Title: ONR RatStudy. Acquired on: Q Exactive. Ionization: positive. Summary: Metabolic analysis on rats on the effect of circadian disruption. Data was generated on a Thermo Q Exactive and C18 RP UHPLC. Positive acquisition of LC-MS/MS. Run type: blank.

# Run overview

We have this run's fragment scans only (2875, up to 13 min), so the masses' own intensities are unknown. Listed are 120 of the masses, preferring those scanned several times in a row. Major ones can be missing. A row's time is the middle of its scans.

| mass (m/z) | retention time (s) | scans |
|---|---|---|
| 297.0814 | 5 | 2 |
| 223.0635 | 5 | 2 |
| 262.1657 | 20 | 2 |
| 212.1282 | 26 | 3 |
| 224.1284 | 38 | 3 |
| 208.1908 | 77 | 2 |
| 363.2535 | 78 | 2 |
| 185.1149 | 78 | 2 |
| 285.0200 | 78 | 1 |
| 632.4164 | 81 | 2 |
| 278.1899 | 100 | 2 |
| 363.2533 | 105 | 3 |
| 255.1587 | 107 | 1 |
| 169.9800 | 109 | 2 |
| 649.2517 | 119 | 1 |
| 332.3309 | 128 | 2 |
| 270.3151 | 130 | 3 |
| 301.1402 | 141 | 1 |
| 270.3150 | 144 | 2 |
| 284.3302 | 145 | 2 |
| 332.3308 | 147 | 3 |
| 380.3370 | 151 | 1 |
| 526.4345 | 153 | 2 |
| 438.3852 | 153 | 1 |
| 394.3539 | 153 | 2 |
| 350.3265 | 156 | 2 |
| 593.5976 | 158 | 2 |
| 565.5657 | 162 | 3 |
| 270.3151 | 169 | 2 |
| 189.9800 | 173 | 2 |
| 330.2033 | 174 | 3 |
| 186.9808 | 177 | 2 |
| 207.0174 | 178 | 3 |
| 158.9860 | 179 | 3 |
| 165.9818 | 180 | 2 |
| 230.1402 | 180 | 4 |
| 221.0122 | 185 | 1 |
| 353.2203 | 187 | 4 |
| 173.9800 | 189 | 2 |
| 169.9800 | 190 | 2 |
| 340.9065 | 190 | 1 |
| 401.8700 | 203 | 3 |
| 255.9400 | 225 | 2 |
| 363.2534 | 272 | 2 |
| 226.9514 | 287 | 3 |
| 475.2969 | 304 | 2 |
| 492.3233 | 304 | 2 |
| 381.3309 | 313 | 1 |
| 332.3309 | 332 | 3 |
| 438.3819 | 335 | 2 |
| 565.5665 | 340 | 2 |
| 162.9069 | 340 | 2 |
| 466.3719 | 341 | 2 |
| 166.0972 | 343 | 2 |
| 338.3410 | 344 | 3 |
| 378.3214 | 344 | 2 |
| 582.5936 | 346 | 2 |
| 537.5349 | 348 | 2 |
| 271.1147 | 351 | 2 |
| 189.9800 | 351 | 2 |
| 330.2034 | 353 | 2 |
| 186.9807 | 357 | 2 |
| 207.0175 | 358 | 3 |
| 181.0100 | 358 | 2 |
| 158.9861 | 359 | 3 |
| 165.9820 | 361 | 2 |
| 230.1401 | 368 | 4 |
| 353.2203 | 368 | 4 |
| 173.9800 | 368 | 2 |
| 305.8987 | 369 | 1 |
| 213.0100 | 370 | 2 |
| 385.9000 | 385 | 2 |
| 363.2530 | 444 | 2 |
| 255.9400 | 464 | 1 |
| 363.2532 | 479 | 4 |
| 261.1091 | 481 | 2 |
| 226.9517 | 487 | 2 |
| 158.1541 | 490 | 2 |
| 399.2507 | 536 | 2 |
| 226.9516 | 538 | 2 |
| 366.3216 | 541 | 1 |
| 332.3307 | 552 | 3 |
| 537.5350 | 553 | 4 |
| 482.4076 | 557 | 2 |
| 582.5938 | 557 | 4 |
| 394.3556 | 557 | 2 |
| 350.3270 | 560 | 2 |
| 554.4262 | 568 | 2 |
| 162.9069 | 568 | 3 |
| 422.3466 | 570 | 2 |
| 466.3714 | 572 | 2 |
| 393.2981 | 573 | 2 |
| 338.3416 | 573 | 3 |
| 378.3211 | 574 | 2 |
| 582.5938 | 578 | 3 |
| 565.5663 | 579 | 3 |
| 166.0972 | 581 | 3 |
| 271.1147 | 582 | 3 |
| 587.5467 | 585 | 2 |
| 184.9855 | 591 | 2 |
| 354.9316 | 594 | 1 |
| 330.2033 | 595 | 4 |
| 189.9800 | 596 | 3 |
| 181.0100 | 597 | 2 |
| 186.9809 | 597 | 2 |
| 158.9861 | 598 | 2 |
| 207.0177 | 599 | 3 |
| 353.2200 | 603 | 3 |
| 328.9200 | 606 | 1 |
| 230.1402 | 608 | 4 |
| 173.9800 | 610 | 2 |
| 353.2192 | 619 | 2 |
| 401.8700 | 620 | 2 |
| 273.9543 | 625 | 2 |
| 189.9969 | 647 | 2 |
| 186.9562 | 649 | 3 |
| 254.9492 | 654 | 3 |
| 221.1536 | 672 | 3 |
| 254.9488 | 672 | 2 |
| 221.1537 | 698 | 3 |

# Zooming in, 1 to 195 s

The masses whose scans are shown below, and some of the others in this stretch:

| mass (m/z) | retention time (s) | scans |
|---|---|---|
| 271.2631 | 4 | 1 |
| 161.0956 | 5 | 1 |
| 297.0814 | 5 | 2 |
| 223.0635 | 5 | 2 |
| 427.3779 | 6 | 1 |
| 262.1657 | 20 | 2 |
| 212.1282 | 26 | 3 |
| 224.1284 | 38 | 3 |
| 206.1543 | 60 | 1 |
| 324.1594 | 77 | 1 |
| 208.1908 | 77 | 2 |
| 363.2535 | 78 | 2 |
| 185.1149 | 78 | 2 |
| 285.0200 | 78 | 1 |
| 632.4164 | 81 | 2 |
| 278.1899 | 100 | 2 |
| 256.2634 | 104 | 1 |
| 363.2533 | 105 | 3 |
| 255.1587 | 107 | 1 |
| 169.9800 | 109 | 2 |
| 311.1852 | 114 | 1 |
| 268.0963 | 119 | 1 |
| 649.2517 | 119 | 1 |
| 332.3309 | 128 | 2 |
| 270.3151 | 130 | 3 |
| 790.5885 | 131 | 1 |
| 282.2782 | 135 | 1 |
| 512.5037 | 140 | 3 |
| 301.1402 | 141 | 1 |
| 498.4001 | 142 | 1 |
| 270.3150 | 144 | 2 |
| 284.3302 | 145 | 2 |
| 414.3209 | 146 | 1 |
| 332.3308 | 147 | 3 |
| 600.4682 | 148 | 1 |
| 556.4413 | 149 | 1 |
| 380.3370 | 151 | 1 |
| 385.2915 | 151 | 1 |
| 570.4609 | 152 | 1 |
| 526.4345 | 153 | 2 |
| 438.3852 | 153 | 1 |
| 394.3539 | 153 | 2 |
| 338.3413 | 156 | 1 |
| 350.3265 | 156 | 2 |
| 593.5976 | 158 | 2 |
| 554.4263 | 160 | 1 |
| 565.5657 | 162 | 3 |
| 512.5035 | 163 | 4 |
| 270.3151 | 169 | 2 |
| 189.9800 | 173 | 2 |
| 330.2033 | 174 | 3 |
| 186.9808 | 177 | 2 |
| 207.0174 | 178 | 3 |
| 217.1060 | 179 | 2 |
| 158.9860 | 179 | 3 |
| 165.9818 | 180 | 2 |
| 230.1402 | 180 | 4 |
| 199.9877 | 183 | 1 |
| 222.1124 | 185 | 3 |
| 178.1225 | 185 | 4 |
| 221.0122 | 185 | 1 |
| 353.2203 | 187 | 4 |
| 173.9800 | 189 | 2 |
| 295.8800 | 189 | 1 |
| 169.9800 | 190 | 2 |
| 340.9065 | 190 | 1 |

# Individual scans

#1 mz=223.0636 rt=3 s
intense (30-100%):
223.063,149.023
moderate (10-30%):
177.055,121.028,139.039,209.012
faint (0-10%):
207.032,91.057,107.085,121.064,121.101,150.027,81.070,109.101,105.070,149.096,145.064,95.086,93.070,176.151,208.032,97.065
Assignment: Reads as inorganic or metal-containing ion. A better scan would help confirm this.

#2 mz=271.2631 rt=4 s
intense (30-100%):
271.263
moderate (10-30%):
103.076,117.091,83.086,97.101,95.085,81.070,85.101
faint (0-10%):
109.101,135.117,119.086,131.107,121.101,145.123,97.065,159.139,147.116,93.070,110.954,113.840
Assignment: Ion C17H35O2+, likely [M+H]+ of C17H34O2; structure open.
Peaks:
  271.263 precursor
  159.139 C9H19O2+
  145.123 C8H17O2+
  135.117 C10H15+
  131.107 C7H15O2+
  121.101 C9H13+
  117.091 C6H13O2+
  109.101 C8H13+
  103.076 C5H11O2+
  97.101 C7H13+
  97.065 C6H9O+
  95.085 C7H11+
  93.070 C7H9+
  85.101 C6H13+
  83.086 C6H11+
  81.070 C6H9+

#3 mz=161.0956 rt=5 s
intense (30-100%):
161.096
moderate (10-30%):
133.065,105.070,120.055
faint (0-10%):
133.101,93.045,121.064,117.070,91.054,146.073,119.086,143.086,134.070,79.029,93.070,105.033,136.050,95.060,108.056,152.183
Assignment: The ion is C11H13O+.
Peaks:
  161.096 precursor
  146.073 C10H10O+•
  143.086 C11H11+
  133.101 C10H13+
  133.065 C9H9O+
  121.064 C8H9O+
  119.086 C9H11+
  117.070 C9H9+
  105.070 C8H9+
  105.033 C7H5O+
  93.070 C7H9+
  91.054 C7H7+

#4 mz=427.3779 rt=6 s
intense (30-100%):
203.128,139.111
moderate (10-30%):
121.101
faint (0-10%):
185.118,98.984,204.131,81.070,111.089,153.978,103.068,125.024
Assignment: Ion C26H51O4+, likely [M+H]+ of C26H50O4; structure open.
Peaks:
  203.128 C10H19O4+
  185.118 C10H17O3+
  139.111 C9H15O+
  121.101 C9H13+
  81.070 C6H9+

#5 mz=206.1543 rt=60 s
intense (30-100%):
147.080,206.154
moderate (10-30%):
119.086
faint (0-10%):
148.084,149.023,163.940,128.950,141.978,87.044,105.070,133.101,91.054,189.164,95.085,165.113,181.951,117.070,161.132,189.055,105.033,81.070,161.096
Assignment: The ion is C13H20NO+.
Peaks:
  206.154 precursor
  147.080 C10H11O+
  119.086 C9H11+

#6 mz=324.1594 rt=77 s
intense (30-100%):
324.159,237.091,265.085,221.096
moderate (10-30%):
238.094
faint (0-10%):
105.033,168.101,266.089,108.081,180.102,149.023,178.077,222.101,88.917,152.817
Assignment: The ion is C20H22NO3+.
Peaks:
  324.159 precursor
  265.085 C17H13O3+
  237.091 C16H13O2+
  221.096 C16H13O+
  180.102 C10H14NO2+
  168.101 C9H14NO2+
  149.023 C8H5O3+
  108.081 C7H10N+
  105.033 C7H5O+

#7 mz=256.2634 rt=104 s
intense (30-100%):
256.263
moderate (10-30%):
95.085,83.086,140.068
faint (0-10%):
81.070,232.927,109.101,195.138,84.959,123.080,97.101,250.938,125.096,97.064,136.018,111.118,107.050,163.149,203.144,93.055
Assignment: The ion is C16H34NO+.
Peaks:
  256.263 precursor
  125.096 C8H13O+
  111.118 C8H15+
  109.101 C8H13+
  97.101 C7H13+
  97.064 C6H9O+
  95.085 C7H11+
  83.086 C6H11+
  81.070 C6H9+

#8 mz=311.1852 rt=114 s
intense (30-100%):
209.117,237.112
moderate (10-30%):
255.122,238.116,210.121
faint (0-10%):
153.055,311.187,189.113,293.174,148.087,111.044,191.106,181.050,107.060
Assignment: Tentative composition C17H27O5+.
Peaks:
  311.187 precursor
  293.174 C17H25O4+
  255.122 C13H19O5+
  237.112 C13H17O4+
  209.117 C12H17O3+
  191.106 C12H15O2+
  189.113 C9H17O4+
  153.055 C8H9O3+
  111.044 C6H7O2+

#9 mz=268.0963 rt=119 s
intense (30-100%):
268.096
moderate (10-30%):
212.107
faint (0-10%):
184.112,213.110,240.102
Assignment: The ion is C16H14NO3+.
Peaks:
  268.096 precursor
  240.102 C15H14NO2+
  212.107 C14H14NO+
  184.112 C13H14N+

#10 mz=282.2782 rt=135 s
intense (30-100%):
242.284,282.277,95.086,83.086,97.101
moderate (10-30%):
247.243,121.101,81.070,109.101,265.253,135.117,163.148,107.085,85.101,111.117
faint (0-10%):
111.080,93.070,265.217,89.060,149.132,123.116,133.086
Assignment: The ion is C18H36NO+.
Peaks:
  282.277 precursor
  265.253 C18H33O+
  247.243 C18H31+
  149.132 C11H17+
  135.117 C10H15+
  123.116 C9H15+
  121.101 C9H13+
  111.117 C8H15+
  111.080 C7H11O+
  109.101 C8H13+
  107.085 C8H11+
  97.101 C7H13+
  95.086 C7H11+
  93.070 C7H9+
  85.101 C6H13+
  83.086 C6H11+
  81.070 C6H9+

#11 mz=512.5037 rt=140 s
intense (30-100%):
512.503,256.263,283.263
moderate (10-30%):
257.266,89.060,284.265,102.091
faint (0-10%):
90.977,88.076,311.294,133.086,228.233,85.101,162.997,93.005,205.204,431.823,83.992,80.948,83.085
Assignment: The ion is C32H66NO3+.
Peaks:
  512.503 precursor
  311.294 C20H39O2+
  283.263 C18H35O2+
  256.263 C16H34NO+
  102.091 C5H12NO+
  88.076 C4H10NO+

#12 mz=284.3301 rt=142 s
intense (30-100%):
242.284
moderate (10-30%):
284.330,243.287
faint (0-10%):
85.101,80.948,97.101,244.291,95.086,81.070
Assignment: The ion is C19H42N+.
Peaks:
  284.330 precursor
  242.284 C16H36N+
  85.101 C6H13+

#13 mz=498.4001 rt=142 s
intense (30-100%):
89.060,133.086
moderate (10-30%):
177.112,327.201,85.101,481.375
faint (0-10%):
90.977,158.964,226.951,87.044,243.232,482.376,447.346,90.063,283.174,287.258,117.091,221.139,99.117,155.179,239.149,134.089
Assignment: Ion C25H56NO8+, likely [M+NH4]+ of C25H52O8; structure open.
Peaks:
  481.375 C25H53O8+
  327.201 C14H31O8+
  243.232 C15H31O2+
  177.112 C8H17O4+
  133.086 C6H13O3+
  89.060 C4H9O2+
  87.044 C4H7O2+
  85.101 C6H13+
Chance of each structure for C25H52O8 [M+NH4]+:
  CCCCCCCCCCCOCCOCCOCCOCCOCCOCCOCCO 0.51
  not listed 0.49

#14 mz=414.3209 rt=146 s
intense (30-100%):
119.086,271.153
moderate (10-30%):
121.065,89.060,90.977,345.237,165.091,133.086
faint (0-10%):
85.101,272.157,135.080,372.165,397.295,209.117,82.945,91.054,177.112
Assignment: Ion C23H44NO5+, likely [M+NH4]+ of C23H40O5; structure open.
Peaks:
  271.153 C14H23O5+
  165.091 C10H13O2+
  135.080 C9H11O+
  121.065 C8H9O+
  119.086 C9H11+
  85.101 C6H13+
Chance of each structure for C23H40O5 [M+NH4]+:
  nonoxynol 4, CCCCCCCCCc1ccc(OCCOCCOCCOCCO)cc1 0.08
  CCCCCCC(C)(C)c1ccc(OCCOCCOCCOCCO)cc1 0.05
  not listed 0.87

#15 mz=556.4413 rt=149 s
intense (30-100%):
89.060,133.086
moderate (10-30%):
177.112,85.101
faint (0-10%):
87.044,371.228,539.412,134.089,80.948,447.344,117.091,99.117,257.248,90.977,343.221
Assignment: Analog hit: Polidocanol | CCCCCCCCCCCCOCCOCCOCCOCCOCCOCCOCCOCCOCCO | [M+NH4]+ | delta -44.0262 | -C2H4O. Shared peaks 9, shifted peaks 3. So [M+NH4]+ of C28H58O9. The scaffold is a hypothesis.
Peaks:
  539.412 C28H59O9+
  371.228 C16H35O9+
  257.248 C16H33O2+
  177.112 C8H17O4+
  133.086 C6H13O3+
  117.091 C6H13O2+
  99.117 C7H15+
  89.060 C4H9O2+
  87.044 C4H7O2+
  85.101 C6H13+

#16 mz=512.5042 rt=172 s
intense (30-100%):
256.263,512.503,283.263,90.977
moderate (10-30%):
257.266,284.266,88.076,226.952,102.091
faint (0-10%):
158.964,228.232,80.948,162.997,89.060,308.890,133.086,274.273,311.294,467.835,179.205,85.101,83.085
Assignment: The ion is C32H66NO3+.
Peaks:
  512.503 precursor
  283.263 C18H35O2+
  256.263 C16H34NO+
  228.232 C14H30NO+
  102.091 C5H12NO+
  88.076 C4H10NO+

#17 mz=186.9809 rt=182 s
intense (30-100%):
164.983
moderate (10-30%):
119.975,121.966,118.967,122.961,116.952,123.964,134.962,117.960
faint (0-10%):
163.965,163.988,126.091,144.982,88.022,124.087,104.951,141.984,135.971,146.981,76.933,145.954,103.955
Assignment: Reads as inorganic or metal-containing ion.

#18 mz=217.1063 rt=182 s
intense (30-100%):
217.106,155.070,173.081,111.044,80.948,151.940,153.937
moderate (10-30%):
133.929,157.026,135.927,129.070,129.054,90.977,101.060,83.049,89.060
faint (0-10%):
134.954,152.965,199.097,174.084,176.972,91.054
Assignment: Tentative composition C9H14N4NaO+. A better scan would help confirm this.

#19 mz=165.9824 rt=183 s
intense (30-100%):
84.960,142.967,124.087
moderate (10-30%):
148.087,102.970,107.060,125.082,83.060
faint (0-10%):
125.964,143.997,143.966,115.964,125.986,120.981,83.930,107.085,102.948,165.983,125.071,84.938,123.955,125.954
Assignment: Reads as inorganic or metal-containing ion.

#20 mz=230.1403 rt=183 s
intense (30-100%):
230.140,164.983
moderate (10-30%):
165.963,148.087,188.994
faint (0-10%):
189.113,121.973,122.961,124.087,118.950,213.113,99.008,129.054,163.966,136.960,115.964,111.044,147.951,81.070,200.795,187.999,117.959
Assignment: The ion is C12H16N5+. A better scan would help confirm this.

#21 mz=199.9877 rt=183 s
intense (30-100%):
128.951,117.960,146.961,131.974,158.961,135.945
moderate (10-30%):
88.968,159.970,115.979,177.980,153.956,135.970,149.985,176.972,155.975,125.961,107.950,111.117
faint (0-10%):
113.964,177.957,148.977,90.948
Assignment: Reads as inorganic or metal-containing ion.

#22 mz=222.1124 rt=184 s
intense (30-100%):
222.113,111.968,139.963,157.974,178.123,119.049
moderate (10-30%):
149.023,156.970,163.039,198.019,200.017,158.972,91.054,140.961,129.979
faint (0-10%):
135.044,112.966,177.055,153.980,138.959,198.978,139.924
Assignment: Tentative composition C12H16NO3+.

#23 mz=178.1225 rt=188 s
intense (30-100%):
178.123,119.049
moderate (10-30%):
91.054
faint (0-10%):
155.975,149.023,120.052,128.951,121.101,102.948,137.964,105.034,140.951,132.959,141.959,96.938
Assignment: The ion is C11H16NO+. A better scan would help confirm this.
Peaks:
  178.123 precursor
  119.049 C8H7O+
  91.054 C7H7+

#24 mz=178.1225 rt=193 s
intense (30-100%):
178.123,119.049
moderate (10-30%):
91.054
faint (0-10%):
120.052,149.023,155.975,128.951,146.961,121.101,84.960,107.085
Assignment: The ion is C11H16NO+. A better scan would help confirm this.
Peaks:
  178.123 precursor
  119.049 C8H7O+
  91.054 C7H7+

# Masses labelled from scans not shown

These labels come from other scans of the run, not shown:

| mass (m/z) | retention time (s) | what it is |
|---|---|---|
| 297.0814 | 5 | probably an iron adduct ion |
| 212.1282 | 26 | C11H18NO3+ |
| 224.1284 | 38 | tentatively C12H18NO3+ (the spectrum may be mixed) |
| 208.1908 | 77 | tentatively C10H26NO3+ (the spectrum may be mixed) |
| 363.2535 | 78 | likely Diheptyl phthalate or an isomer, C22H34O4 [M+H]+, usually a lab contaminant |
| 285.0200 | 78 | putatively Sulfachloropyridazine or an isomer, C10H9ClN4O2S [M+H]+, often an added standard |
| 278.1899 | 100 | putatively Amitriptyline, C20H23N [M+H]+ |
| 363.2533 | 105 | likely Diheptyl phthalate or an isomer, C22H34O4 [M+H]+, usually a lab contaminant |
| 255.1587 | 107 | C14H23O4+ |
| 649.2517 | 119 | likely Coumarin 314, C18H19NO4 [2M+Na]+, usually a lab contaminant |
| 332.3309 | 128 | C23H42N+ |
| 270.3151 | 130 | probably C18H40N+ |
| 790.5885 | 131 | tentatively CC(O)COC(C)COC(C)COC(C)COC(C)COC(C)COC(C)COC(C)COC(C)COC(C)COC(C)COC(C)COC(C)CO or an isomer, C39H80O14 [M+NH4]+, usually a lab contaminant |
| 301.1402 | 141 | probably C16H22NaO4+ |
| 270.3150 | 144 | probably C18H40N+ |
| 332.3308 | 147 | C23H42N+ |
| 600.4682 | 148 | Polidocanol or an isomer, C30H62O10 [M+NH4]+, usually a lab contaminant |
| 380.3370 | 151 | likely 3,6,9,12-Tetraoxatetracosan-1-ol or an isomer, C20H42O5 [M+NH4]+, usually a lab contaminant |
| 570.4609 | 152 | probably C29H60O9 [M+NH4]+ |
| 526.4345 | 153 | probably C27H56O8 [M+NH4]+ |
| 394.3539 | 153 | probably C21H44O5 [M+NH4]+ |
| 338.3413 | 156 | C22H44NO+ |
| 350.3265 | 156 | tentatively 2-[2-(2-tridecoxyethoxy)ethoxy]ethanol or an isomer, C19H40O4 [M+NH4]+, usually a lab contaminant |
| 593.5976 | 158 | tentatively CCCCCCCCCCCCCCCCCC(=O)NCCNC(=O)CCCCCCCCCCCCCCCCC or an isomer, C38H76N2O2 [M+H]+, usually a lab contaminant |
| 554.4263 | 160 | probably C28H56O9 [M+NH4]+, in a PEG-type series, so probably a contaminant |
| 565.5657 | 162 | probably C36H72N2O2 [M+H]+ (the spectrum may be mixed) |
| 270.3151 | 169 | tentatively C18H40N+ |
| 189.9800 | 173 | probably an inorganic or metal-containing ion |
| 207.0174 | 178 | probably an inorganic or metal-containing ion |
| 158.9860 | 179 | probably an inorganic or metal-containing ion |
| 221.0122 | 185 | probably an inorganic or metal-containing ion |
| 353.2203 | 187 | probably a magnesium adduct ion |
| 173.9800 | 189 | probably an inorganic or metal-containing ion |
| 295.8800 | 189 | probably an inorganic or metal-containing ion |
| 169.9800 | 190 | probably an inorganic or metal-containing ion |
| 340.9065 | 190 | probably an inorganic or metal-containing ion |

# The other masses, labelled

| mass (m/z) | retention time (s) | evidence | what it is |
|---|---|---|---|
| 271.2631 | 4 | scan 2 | probably C17H34O2 [M+H]+ |
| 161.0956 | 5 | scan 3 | C11H13O+ |
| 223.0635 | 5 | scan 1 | probably an inorganic or metal-containing ion |
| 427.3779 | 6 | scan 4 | probably C26H50O4 [M+H]+ |
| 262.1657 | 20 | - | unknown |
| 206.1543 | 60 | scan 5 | C13H20NO+ |
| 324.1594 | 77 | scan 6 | C20H22NO3+ |
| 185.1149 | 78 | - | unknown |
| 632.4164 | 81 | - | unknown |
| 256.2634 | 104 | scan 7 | C16H34NO+ |
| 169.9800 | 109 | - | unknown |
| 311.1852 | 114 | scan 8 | tentatively C17H27O5+ |
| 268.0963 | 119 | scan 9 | C16H14NO3+ |
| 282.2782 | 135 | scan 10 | C18H36NO+ |
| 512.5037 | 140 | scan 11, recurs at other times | C32H66NO3+ (perhaps background, or a peak's tail) |
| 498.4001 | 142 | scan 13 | probably C25H52O8 [M+NH4]+, in a PEG-type series, so probably a contaminant |
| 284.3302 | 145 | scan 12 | C19H42N+ |
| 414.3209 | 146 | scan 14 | probably C23H40O5 [M+NH4]+ |
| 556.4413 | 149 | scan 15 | probably C28H58O9 [M+NH4]+, in a PEG-type series, so probably a contaminant |
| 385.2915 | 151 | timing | probably [M+Na]+ of the molecule that gives 380.3370 (likely 3,6,9,12-Tetraoxatetracosan-1-ol or an isomer), usually a lab contaminant |
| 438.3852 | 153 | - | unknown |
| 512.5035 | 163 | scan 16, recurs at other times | C32H66NO3+ (perhaps background, or a peak's tail) |
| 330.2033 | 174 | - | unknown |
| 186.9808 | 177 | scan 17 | probably an inorganic or metal-containing ion |
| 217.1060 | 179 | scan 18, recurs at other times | tentatively C9H14N4NaO+ (perhaps background, or a peak's tail) |
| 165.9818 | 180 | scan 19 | probably an inorganic or metal-containing ion |
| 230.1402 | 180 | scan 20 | probably C12H16N5+ |
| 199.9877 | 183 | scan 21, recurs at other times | probably an inorganic or metal-containing ion (perhaps background, or a peak's tail) |
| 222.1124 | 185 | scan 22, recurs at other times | tentatively C12H16NO3+ (perhaps background, or a peak's tail) |
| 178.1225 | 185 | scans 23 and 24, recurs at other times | probably C11H16NO+ (perhaps background, or a peak's tail) |

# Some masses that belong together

- At 151 s, 2 masses probably come from one molecule, likely 3,6,9,12-Tetraoxatetracosan-1-ol or an isomer (C20H42O5), usually a lab contaminant: 380.3370 [M+NH4]+ and 385.2915 [M+Na]+.